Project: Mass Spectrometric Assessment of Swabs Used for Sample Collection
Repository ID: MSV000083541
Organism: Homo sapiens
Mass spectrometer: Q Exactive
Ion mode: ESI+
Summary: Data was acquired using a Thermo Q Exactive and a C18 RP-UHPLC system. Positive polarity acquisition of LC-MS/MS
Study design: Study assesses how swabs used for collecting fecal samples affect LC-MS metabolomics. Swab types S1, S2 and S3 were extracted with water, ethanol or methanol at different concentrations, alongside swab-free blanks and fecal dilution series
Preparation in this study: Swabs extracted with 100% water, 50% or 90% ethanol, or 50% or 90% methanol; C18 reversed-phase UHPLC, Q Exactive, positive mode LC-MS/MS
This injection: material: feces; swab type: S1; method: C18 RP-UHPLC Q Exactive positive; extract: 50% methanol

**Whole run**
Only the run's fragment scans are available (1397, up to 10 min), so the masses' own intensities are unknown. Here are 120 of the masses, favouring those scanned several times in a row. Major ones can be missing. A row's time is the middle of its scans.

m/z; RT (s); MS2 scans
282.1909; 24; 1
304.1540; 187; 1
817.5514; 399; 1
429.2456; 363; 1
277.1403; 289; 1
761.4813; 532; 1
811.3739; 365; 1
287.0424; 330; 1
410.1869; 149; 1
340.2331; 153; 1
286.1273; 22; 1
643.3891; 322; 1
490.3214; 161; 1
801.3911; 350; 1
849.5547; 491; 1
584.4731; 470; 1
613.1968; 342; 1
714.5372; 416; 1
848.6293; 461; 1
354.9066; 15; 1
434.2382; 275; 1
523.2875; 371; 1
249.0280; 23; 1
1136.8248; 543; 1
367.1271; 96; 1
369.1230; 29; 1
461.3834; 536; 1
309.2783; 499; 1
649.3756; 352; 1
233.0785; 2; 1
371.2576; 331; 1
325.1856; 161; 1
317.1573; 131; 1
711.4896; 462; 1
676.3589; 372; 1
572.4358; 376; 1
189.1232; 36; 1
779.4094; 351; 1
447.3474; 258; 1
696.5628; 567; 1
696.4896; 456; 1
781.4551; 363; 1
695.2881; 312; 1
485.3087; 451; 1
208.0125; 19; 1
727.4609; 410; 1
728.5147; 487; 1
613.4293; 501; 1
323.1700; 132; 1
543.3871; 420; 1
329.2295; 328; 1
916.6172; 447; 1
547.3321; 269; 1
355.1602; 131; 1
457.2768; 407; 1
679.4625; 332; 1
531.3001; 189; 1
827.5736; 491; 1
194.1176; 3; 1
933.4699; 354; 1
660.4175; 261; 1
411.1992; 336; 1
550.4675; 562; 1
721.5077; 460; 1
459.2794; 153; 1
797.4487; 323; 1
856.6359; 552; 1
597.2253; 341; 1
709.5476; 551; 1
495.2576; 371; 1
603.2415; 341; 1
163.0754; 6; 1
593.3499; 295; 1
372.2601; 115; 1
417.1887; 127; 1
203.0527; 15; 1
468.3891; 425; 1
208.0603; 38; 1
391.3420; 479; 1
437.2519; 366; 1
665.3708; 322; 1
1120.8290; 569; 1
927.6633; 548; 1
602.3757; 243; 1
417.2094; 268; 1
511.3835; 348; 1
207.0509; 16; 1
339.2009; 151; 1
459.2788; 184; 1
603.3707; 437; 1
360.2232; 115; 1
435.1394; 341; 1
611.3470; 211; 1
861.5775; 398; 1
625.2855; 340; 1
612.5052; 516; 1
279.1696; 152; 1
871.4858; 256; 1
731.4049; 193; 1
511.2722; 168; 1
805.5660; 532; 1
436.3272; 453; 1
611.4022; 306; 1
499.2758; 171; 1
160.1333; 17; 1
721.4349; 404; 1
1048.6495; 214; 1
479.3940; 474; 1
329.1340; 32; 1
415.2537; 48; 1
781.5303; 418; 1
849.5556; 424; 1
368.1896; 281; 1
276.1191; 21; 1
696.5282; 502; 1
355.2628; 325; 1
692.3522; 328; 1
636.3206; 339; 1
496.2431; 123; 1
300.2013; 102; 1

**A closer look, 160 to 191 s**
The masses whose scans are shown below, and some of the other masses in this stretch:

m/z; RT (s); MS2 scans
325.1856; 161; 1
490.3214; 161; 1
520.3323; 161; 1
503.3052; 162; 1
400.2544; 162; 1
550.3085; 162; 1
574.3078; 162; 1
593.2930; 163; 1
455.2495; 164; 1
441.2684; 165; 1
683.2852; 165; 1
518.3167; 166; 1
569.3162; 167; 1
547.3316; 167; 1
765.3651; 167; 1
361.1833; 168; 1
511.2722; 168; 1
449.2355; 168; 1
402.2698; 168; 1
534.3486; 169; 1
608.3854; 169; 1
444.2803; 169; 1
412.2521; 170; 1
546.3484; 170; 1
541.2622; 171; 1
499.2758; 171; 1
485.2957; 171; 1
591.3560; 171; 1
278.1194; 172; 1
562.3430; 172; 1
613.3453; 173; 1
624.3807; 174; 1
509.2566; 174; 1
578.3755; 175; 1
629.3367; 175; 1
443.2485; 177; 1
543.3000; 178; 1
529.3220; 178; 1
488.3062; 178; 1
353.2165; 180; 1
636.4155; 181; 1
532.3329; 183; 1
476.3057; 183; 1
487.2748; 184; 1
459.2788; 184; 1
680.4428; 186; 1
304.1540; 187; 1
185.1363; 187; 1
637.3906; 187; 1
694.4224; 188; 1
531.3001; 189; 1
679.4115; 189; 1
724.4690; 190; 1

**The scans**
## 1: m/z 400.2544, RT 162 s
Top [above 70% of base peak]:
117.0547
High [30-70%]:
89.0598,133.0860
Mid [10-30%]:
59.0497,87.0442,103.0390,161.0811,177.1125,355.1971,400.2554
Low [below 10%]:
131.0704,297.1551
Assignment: Neutral losses: C2H7N to 355.1971. Fragment formulas: 117.0547 C5H9O3+, 103.0390 C4H7O3+, 89.0598 C4H9O2+. Likely formula C17H34O9 ([M+NH4]+, ion C17H38NO9+). (p = 0.86). Class: Carboxylic acids and derivatives.
Chance of each structure for C17H34O9 [M+NH4]+: CCOCCOCCOCCOCCOCCOCCOCC(=O)OC (0.50) | CCOC(=O)CCOCCOCCOCCOCCOCCOCCO (0.14) | other (0.36)

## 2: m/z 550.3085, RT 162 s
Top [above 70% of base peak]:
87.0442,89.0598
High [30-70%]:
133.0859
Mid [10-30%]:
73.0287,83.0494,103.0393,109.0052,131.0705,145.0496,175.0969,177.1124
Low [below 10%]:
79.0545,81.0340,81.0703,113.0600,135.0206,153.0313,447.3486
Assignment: Fragments: 131.0705 C6H11O3+, 103.0393 C4H7O3+, 89.0598 C4H9O2+, 87.0442 C4H7O2+. Likely formula C22H44O14 ([M+NH4]+, ion C22H48NO14+). (p = 0.95)

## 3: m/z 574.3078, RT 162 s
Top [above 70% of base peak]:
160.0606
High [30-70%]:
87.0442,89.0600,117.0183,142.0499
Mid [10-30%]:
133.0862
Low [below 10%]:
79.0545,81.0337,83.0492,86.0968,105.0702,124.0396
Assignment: Fragment formulas: 160.0606 C6H10NO4+, 142.0499 C6H8NO3+, 117.0183 C4H5O4+, 89.0600 C4H9O2+, 87.0442 C4H7O2+, 81.0337 C5H5O+. Composition C24H48NO14+; not identified further. (p = 0.97)

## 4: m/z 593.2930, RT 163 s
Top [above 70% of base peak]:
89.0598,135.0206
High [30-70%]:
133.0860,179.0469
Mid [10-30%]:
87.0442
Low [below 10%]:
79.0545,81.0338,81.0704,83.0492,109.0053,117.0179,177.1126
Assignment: Tentative formulas, best first: C29H46NaO11+ 0.54. Top candidate: [M+Na]+ of C29H46O11. If C29H46NaO11+: fragments: 179.0469 C11H8NaO+, 89.0598 C4H9O2+, 87.0442 C4H7O2+. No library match.

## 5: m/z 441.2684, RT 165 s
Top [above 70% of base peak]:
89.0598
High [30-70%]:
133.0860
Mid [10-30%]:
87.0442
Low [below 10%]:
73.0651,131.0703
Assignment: Fragment formulas: 89.0598 C4H9O2+, 87.0442 C4H7O2+. Composition C20H41O10+; not identified further. (p = 1.00). Class: Organooxygen compounds.
Chance of each structure: decaethylene glycol, OCCOCCOCCOCCOCCOCCOCCOCCOCCOCCO as [M+H-H2O]+ (0.20) | CCOCCOCCOCCOCCOCCOCCOCCOCCC(=O)OC as [M+H]+ (0.10) | C=COCCOCCOCCOCCOCCOCCOCCOCCOCCO as [M+H]+ (in silico) (0.07) | 1,4,7,10,13,16,19,22,25,28-decaoxacyclotriacontane, C1COCCOCCOCCOCCOCCOCCOCCOCCOCCO1 as [M+H]+ (0.05) | other (0.58)

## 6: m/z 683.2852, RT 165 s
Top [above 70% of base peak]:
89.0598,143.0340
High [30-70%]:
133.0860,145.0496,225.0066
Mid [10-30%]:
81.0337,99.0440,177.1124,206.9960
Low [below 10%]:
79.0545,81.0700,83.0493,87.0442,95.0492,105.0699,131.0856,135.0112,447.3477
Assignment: Low-mass fragments fit 145.0496 C6H9O4+, 143.0340 C6H7O4+, 99.0440 C5H7O2+, 89.0598 C4H9O2+, 81.0337 C5H5O+. Commonly read as 89.0598 (polyethylene glycol unit), though other structures fit. No formula scored well. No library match.

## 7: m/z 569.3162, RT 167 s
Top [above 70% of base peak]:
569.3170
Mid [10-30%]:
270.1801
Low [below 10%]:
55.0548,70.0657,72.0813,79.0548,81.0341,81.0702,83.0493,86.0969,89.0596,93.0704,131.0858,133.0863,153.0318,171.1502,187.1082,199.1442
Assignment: Low-mass fragments fit 89.0596 C4H9O2+, 83.0493 C5H7O+, 81.0341 C5H5O+, 79.0548 C6H7+, 72.0813 C4H10N+. Commonly read as 89.0596 (polyethylene glycol unit), though other structures fit. No formula scored well. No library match.

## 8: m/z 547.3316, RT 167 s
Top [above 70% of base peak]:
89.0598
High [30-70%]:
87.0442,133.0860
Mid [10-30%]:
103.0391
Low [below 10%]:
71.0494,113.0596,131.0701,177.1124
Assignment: Fragments: 131.0701 C6H11O3+, 113.0596 C6H9O2+, 103.0391 C4H7O3+, 89.0598 C4H9O2+, 87.0442 C4H7O2+, 71.0494 C4H7O+. Likely dodecaethylene glycol, OCCOCCOCCOCCOCCOCCOCCOCCOCCOCCOCCOCCO or a close isomer (C24H50O13, [M+H]+). (p = 0.79). Class: Organooxygen compounds.
Chance of each structure for C24H50O13 [M+H]+: dodecaethylene glycol, OCCOCCOCCOCCOCCOCCOCCOCCOCCOCCOCCOCCO (0.41) | other (0.59)

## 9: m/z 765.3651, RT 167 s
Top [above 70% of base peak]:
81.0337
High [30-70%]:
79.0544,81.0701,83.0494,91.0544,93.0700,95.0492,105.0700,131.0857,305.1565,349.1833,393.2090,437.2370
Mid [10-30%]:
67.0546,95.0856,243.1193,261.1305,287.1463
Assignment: Low-mass fragments fit 131.0857 C10H11+, 95.0492 C6H7O+, 83.0494 C5H7O+, 81.0337 C5H5O+, 79.0544 C6H7+. No formula scored well. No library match.

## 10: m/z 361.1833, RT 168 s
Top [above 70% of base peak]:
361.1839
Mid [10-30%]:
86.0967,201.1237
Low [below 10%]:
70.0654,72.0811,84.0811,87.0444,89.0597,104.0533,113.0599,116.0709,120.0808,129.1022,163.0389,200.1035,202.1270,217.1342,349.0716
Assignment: Low-mass fragments fit 129.1022 C6H13N2O+, 113.0599 C6H9O2+, 89.0597 C4H9O2+, 86.0967 C5H12N+, 84.0811 C5H10N+. Commonly read as 89.0597 (polyethylene glycol unit), 86.0967 (leucine or isoleucine immonium), 84.0811 (lysine or pipecolate immonium), though other structures fit. No formula scored well. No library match.

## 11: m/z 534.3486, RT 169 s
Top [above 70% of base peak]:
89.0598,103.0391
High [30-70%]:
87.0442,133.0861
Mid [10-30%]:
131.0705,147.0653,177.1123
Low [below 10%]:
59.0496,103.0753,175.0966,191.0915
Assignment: Assigned product ions: 131.0705 C6H11O3+, 103.0391 C4H7O3+, 89.0598 C4H9O2+, 87.0442 C4H7O2+. Likely formula C23H48O12 ([M+NH4]+, ion C23H52NO12+). (p = 0.93). Class: Organooxygen compounds.
Chance of each structure for C23H48O12 [M+NH4]+: COCCOCCOCCOCCOCCOCCOCCOCCOCCOCCOCCO (0.43) | CC(O)COCCOCCOCCOCCOCCOCCOCCOCCOCCOCCO (0.04) | other (0.53)

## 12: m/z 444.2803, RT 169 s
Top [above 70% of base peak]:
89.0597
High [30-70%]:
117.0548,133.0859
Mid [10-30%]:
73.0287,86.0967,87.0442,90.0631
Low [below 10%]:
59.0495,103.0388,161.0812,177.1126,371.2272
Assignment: Assigned product ions: 117.0548 C5H9O3+, 103.0388 C4H7O3+, 89.0597 C4H9O2+, 87.0442 C4H7O2+, 73.0287 C3H5O2+, 59.0495 C3H7O+. Likely formula C19H38O10 ([M+NH4]+, ion C19H42NO10+). (p = 0.90) Class: Carboxylic acids and derivatives.

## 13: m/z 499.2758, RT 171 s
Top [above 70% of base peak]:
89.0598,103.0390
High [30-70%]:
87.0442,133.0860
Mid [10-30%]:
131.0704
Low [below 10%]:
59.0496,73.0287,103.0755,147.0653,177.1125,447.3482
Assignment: Assigned product ions: 103.0390 C4H7O3+, 89.0598 C4H9O2+, 87.0442 C4H7O2+. Likely formula C22H42O12 ([M+H]+, ion C22H43O12+). (p = 0.84).
Chance of each structure for C22H42O12 [M+H]+: O=C1COCCOCCOCCOCCOCCOCCOCCOCCOCCOCCO1 (in silico) (0.15) | CC(C)(C)OC(=O)COCCOCCOCCOCCOCCOCCOCCOCC(=O)O (0.07) | other (0.78)

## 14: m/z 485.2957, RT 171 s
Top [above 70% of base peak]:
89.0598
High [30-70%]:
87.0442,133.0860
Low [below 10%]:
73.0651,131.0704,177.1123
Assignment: Peaks explained: 131.0704 C6H11O3+, 89.0598 C4H9O2+, 87.0442 C4H7O2+. Composition C22H45O11+; not identified further. (p = 0.97)

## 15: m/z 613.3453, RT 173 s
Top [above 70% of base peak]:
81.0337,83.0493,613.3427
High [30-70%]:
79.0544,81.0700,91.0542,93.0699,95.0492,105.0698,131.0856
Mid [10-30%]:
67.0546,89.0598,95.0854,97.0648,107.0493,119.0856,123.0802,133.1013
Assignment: Low-mass fragments fit 105.0698 C8H9+, 91.0542 C7H7+, 83.0493 C5H7O+, 81.0337 C5H5O+, 79.0544 C6H7+. Commonly read as 91.0542 (benzyl or tropylium), though other structures fit. No formula scored well. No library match.

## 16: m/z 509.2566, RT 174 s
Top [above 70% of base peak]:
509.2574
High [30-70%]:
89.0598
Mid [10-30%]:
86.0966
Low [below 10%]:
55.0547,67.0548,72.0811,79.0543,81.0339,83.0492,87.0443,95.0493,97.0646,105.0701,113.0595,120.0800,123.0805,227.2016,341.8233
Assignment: Low-mass fragments fit 95.0493 C6H7O+, 89.0598 C4H9O2+, 86.0966 C5H12N+, 83.0492 C5H7O+, 79.0543 C6H7+. Commonly read as 89.0598 (polyethylene glycol unit), 86.0966 (leucine or isoleucine immonium), though other structures fit. No formula scored well. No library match.

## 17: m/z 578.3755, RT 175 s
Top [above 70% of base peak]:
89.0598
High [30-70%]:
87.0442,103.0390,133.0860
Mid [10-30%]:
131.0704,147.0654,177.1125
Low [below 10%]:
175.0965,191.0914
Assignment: Fragments: 147.0654 C6H11O4+, 103.0390 C4H7O3+, 89.0598 C4H9O2+, 87.0442 C4H7O2+. Likely formula C25H52O13 ([M+NH4]+, ion C25H56NO13+). (p = 0.99). Class: Organooxygen compounds.
Chance of each structure for C25H52O13 [M+NH4]+: COCCOCCOCCOCCOCCOCCOCCOCCOCCOCCOCCOCCO (0.49) | CC(O)COCCOCCOCCOCCOCCOCCOCCOCCOCCOCCOCCO (0.03) | other (0.48)

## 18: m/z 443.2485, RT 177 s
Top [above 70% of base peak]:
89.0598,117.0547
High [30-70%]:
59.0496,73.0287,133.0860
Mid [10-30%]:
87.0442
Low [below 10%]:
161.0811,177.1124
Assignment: Assigned product ions: 117.0547 C5H9O3+, 89.0598 C4H9O2+, 73.0287 C3H5O2+. Likely formula C19H38O11 ([M+H]+, ion C19H39O11+). (p = 0.96). Class: Carboxylic acids and derivatives.
Chance of each structure for C19H38O11 [M+H]+: COC(=O)COCCOCCOCCOCCOCCOCCOCCOCCO (0.43) | O=C(O)CCOCCOCCOCCOCCOCCOCCOCCOCCO (0.10) | other (0.47)

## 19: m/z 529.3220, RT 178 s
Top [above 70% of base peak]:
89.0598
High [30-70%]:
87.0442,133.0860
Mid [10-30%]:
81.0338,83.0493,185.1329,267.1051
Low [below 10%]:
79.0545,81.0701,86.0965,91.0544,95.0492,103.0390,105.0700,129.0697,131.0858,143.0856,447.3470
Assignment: Fragment formulas: 89.0598 C4H9O2+, 87.0442 C4H7O2+, 83.0493 C5H7O+. Composition C24H49O12+; not identified further. (p = 0.98).
Chance of each structure: dodecaethylene glycol, OCCOCCOCCOCCOCCOCCOCCOCCOCCOCCOCCOCCO as [M+H-H2O]+ (0.25) | C=COCCOCCOCCOCCOCCOCCOCCOCCOCCOCCOCCO as [M+H]+ (0.23) | CCOCCOCCOCCOCCOCCOCCOCCOCCOCCOCCC(=O)OC as [M+H]+ (0.09) | 18-Crown-6, C1COCCOCCOCCOCCOCCO1 as [2M+H]+ (0.04) | C1COCCOCCOCCOCCOCCOCCOCCOCCOCCOCCOCCO1 as [M+H]+ (0.03) | other (0.36)

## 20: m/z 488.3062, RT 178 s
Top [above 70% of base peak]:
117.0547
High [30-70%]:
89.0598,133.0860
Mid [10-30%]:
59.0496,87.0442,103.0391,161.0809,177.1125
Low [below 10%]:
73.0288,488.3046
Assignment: Assigned ions: 117.0547 C5H9O3+, 89.0598 C4H9O2+, 87.0442 C4H7O2+. Likely formula C21H42O11 ([M+NH4]+, ion C21H46NO11+). (p = 0.98). Class: Carboxylic acids and derivatives.
Chance of each structure for C21H42O11 [M+NH4]+: CCOCCOCCOCCOCCOCCOCCOCCOCCOCC(=O)OC (0.40) | CCOC(=O)CCOCCOCCOCCOCCOCCOCCOCCOCCO (0.25) | other (0.35)

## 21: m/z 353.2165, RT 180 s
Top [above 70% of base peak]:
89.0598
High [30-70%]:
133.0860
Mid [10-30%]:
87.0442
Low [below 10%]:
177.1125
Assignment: Fragments: 89.0598 C4H9O2+, 87.0442 C4H7O2+. Composition C16H33O8+; not identified further. (p = 1.00).
Chance of each structure: Octaethylene glycol, OCCOCCOCCOCCOCCOCCOCCOCCO as [M+H-H2O]+ (0.40) | 1,4,7,10,13,16,19,22-octaoxacyclotetracosane, C1COCCOCCOCCOCCOCCOCCOCCO1 as [M+H]+ (0.39) | other (0.21)

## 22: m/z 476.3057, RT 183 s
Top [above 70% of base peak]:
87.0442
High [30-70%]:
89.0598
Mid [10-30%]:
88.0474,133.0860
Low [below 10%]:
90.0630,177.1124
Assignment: Assigned product ions: 89.0598 C4H9O2+, 87.0442 C4H7O2+. [M+NH4]+ of C20H42O11; a weak lead is decaethylene glycol, OCCOCCOCCOCCOCCOCCOCCOCCOCCOCCO or something close to it. (p = 0.57). Class: Organooxygen compounds.
Chance of each structure for C20H42O11 [M+NH4]+: decaethylene glycol, OCCOCCOCCOCCOCCOCCOCCOCCOCCOCCO (0.47) | other (0.53)

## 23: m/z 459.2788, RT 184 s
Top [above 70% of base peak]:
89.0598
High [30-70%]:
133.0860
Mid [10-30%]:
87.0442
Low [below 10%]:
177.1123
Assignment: Elutes with scan 22, and together they fit one molecule, C20H42O11, as [M+NH4]+ there and [M+H]+ here. Peaks explained: 89.0598 C4H9O2+, 87.0442 C4H7O2+. Tentatively decaethylene glycol, OCCOCCOCCOCCOCCOCCOCCOCCOCCOCCO (C20H42O11, [M+H]+). (p = 0.58). Class: Organooxygen compounds.
Chance of each structure for C20H42O11 [M+H]+: decaethylene glycol, OCCOCCOCCOCCOCCOCCOCCOCCOCCOCCO (0.58) | other (0.42)

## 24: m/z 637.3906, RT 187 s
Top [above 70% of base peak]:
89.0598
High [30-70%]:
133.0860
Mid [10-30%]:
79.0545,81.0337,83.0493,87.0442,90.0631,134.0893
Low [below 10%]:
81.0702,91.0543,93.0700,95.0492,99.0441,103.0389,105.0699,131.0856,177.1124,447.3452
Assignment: Tentatively HO-PEG14-OH, OCCOCCOCCOCCOCCOCCOCCOCCOCCOCCOCCOCCOCCOCCO (C28H58O15, [M+H]+). What was isolated is the M+2 isotope of that ion. (p = 0.68)

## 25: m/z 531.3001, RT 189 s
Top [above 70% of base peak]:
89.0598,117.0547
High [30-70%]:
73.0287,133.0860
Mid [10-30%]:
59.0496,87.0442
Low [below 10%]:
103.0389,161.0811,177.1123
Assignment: Assigned ions: 117.0547 C5H9O3+, 89.0598 C4H9O2+. Composition C23H47O13+; not identified further. (p = 0.99)

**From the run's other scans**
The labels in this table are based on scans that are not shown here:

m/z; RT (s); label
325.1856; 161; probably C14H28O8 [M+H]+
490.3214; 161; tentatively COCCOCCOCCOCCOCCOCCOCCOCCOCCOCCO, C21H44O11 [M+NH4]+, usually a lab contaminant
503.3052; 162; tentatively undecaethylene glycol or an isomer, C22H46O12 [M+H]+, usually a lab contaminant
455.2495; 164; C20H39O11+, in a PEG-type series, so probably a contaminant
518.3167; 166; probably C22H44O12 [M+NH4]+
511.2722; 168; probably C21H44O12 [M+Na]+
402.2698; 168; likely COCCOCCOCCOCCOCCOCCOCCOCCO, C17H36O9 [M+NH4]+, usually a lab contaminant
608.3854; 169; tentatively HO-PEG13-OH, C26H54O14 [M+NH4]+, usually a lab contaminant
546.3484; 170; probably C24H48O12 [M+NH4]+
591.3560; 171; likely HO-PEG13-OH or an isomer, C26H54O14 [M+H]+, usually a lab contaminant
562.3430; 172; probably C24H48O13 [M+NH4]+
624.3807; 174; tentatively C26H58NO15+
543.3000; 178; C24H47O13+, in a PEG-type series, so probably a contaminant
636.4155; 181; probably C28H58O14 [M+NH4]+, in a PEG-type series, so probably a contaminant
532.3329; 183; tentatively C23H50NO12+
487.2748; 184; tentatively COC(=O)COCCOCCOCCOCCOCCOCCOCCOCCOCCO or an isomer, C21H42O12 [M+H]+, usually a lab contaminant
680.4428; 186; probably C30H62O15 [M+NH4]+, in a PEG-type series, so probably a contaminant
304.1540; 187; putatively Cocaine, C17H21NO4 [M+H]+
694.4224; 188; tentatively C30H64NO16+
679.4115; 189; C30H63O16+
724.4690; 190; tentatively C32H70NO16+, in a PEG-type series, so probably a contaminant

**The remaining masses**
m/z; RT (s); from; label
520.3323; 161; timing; probably [M+NH4]+ of the molecule that gives 503.3052 (tentatively undecaethylene glycol or an isomer), usually a lab contaminant
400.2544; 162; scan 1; probably C17H34O9 [M+NH4]+
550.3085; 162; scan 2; probably C22H44O14 [M+NH4]+
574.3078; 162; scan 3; C24H48NO14+
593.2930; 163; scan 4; no label
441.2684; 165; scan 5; C20H41O10+, in a PEG-type series, so probably a contaminant
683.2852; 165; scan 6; no label
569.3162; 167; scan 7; no label
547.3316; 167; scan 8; likely dodecaethylene glycol or an isomer, C24H50O13 [M+H]+, usually a lab contaminant
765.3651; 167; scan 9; no label
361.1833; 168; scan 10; no label
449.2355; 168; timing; probably [M+Na]+ of the molecule that gives 444.2803 (C19H38O10)
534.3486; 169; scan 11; probably C23H48O12 [M+NH4]+, in a PEG-type series, so probably a contaminant
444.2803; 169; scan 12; probably C19H38O10 [M+NH4]+
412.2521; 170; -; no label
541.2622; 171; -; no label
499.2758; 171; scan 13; probably C22H42O12 [M+H]+, in a PEG-type series, so probably a contaminant
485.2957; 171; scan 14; C22H45O11+, in a PEG-type series, so probably a contaminant
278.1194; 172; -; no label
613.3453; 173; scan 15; no label
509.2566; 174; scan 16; no label
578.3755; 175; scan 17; probably C25H52O13 [M+NH4]+, in a PEG-type series, so probably a contaminant
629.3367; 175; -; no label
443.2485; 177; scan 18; probably C19H38O11 [M+H]+, in a PEG-type series, so probably a contaminant
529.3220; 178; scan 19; C24H49O12+, in a PEG-type series, so probably a contaminant
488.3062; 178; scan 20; probably C21H42O11 [M+NH4]+
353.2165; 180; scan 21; C16H33O8+, in a PEG-type series, so probably a contaminant
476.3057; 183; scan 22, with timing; probably [M+NH4]+ of the molecule that gives 459.2788 (tentatively decaethylene glycol), usually a lab contaminant
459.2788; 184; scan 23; tentatively decaethylene glycol, C20H42O11 [M+H]+, usually a lab contaminant
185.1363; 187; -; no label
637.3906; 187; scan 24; perhaps an isotope peak of C28H59O15+
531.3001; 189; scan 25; C23H47O13+, in a PEG-type series, so probably a contaminant

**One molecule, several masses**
- At 162 s, 2 masses probably come from one molecule, tentatively undecaethylene glycol or an isomer (C22H46O12), usually a lab contaminant: 503.3052 [M+H]+ and 520.3323 [M+NH4]+.
- At 169 s, 2 masses probably come from one molecule, C19H38O10: 444.2803 [M+NH4]+ and 449.2355 [M+Na]+.
- At 184 s, 2 masses probably come from one molecule, tentatively decaethylene glycol (C20H42O11), usually a lab contaminant: 459.2788 [M+H]+ and 476.3057 [M+NH4]+.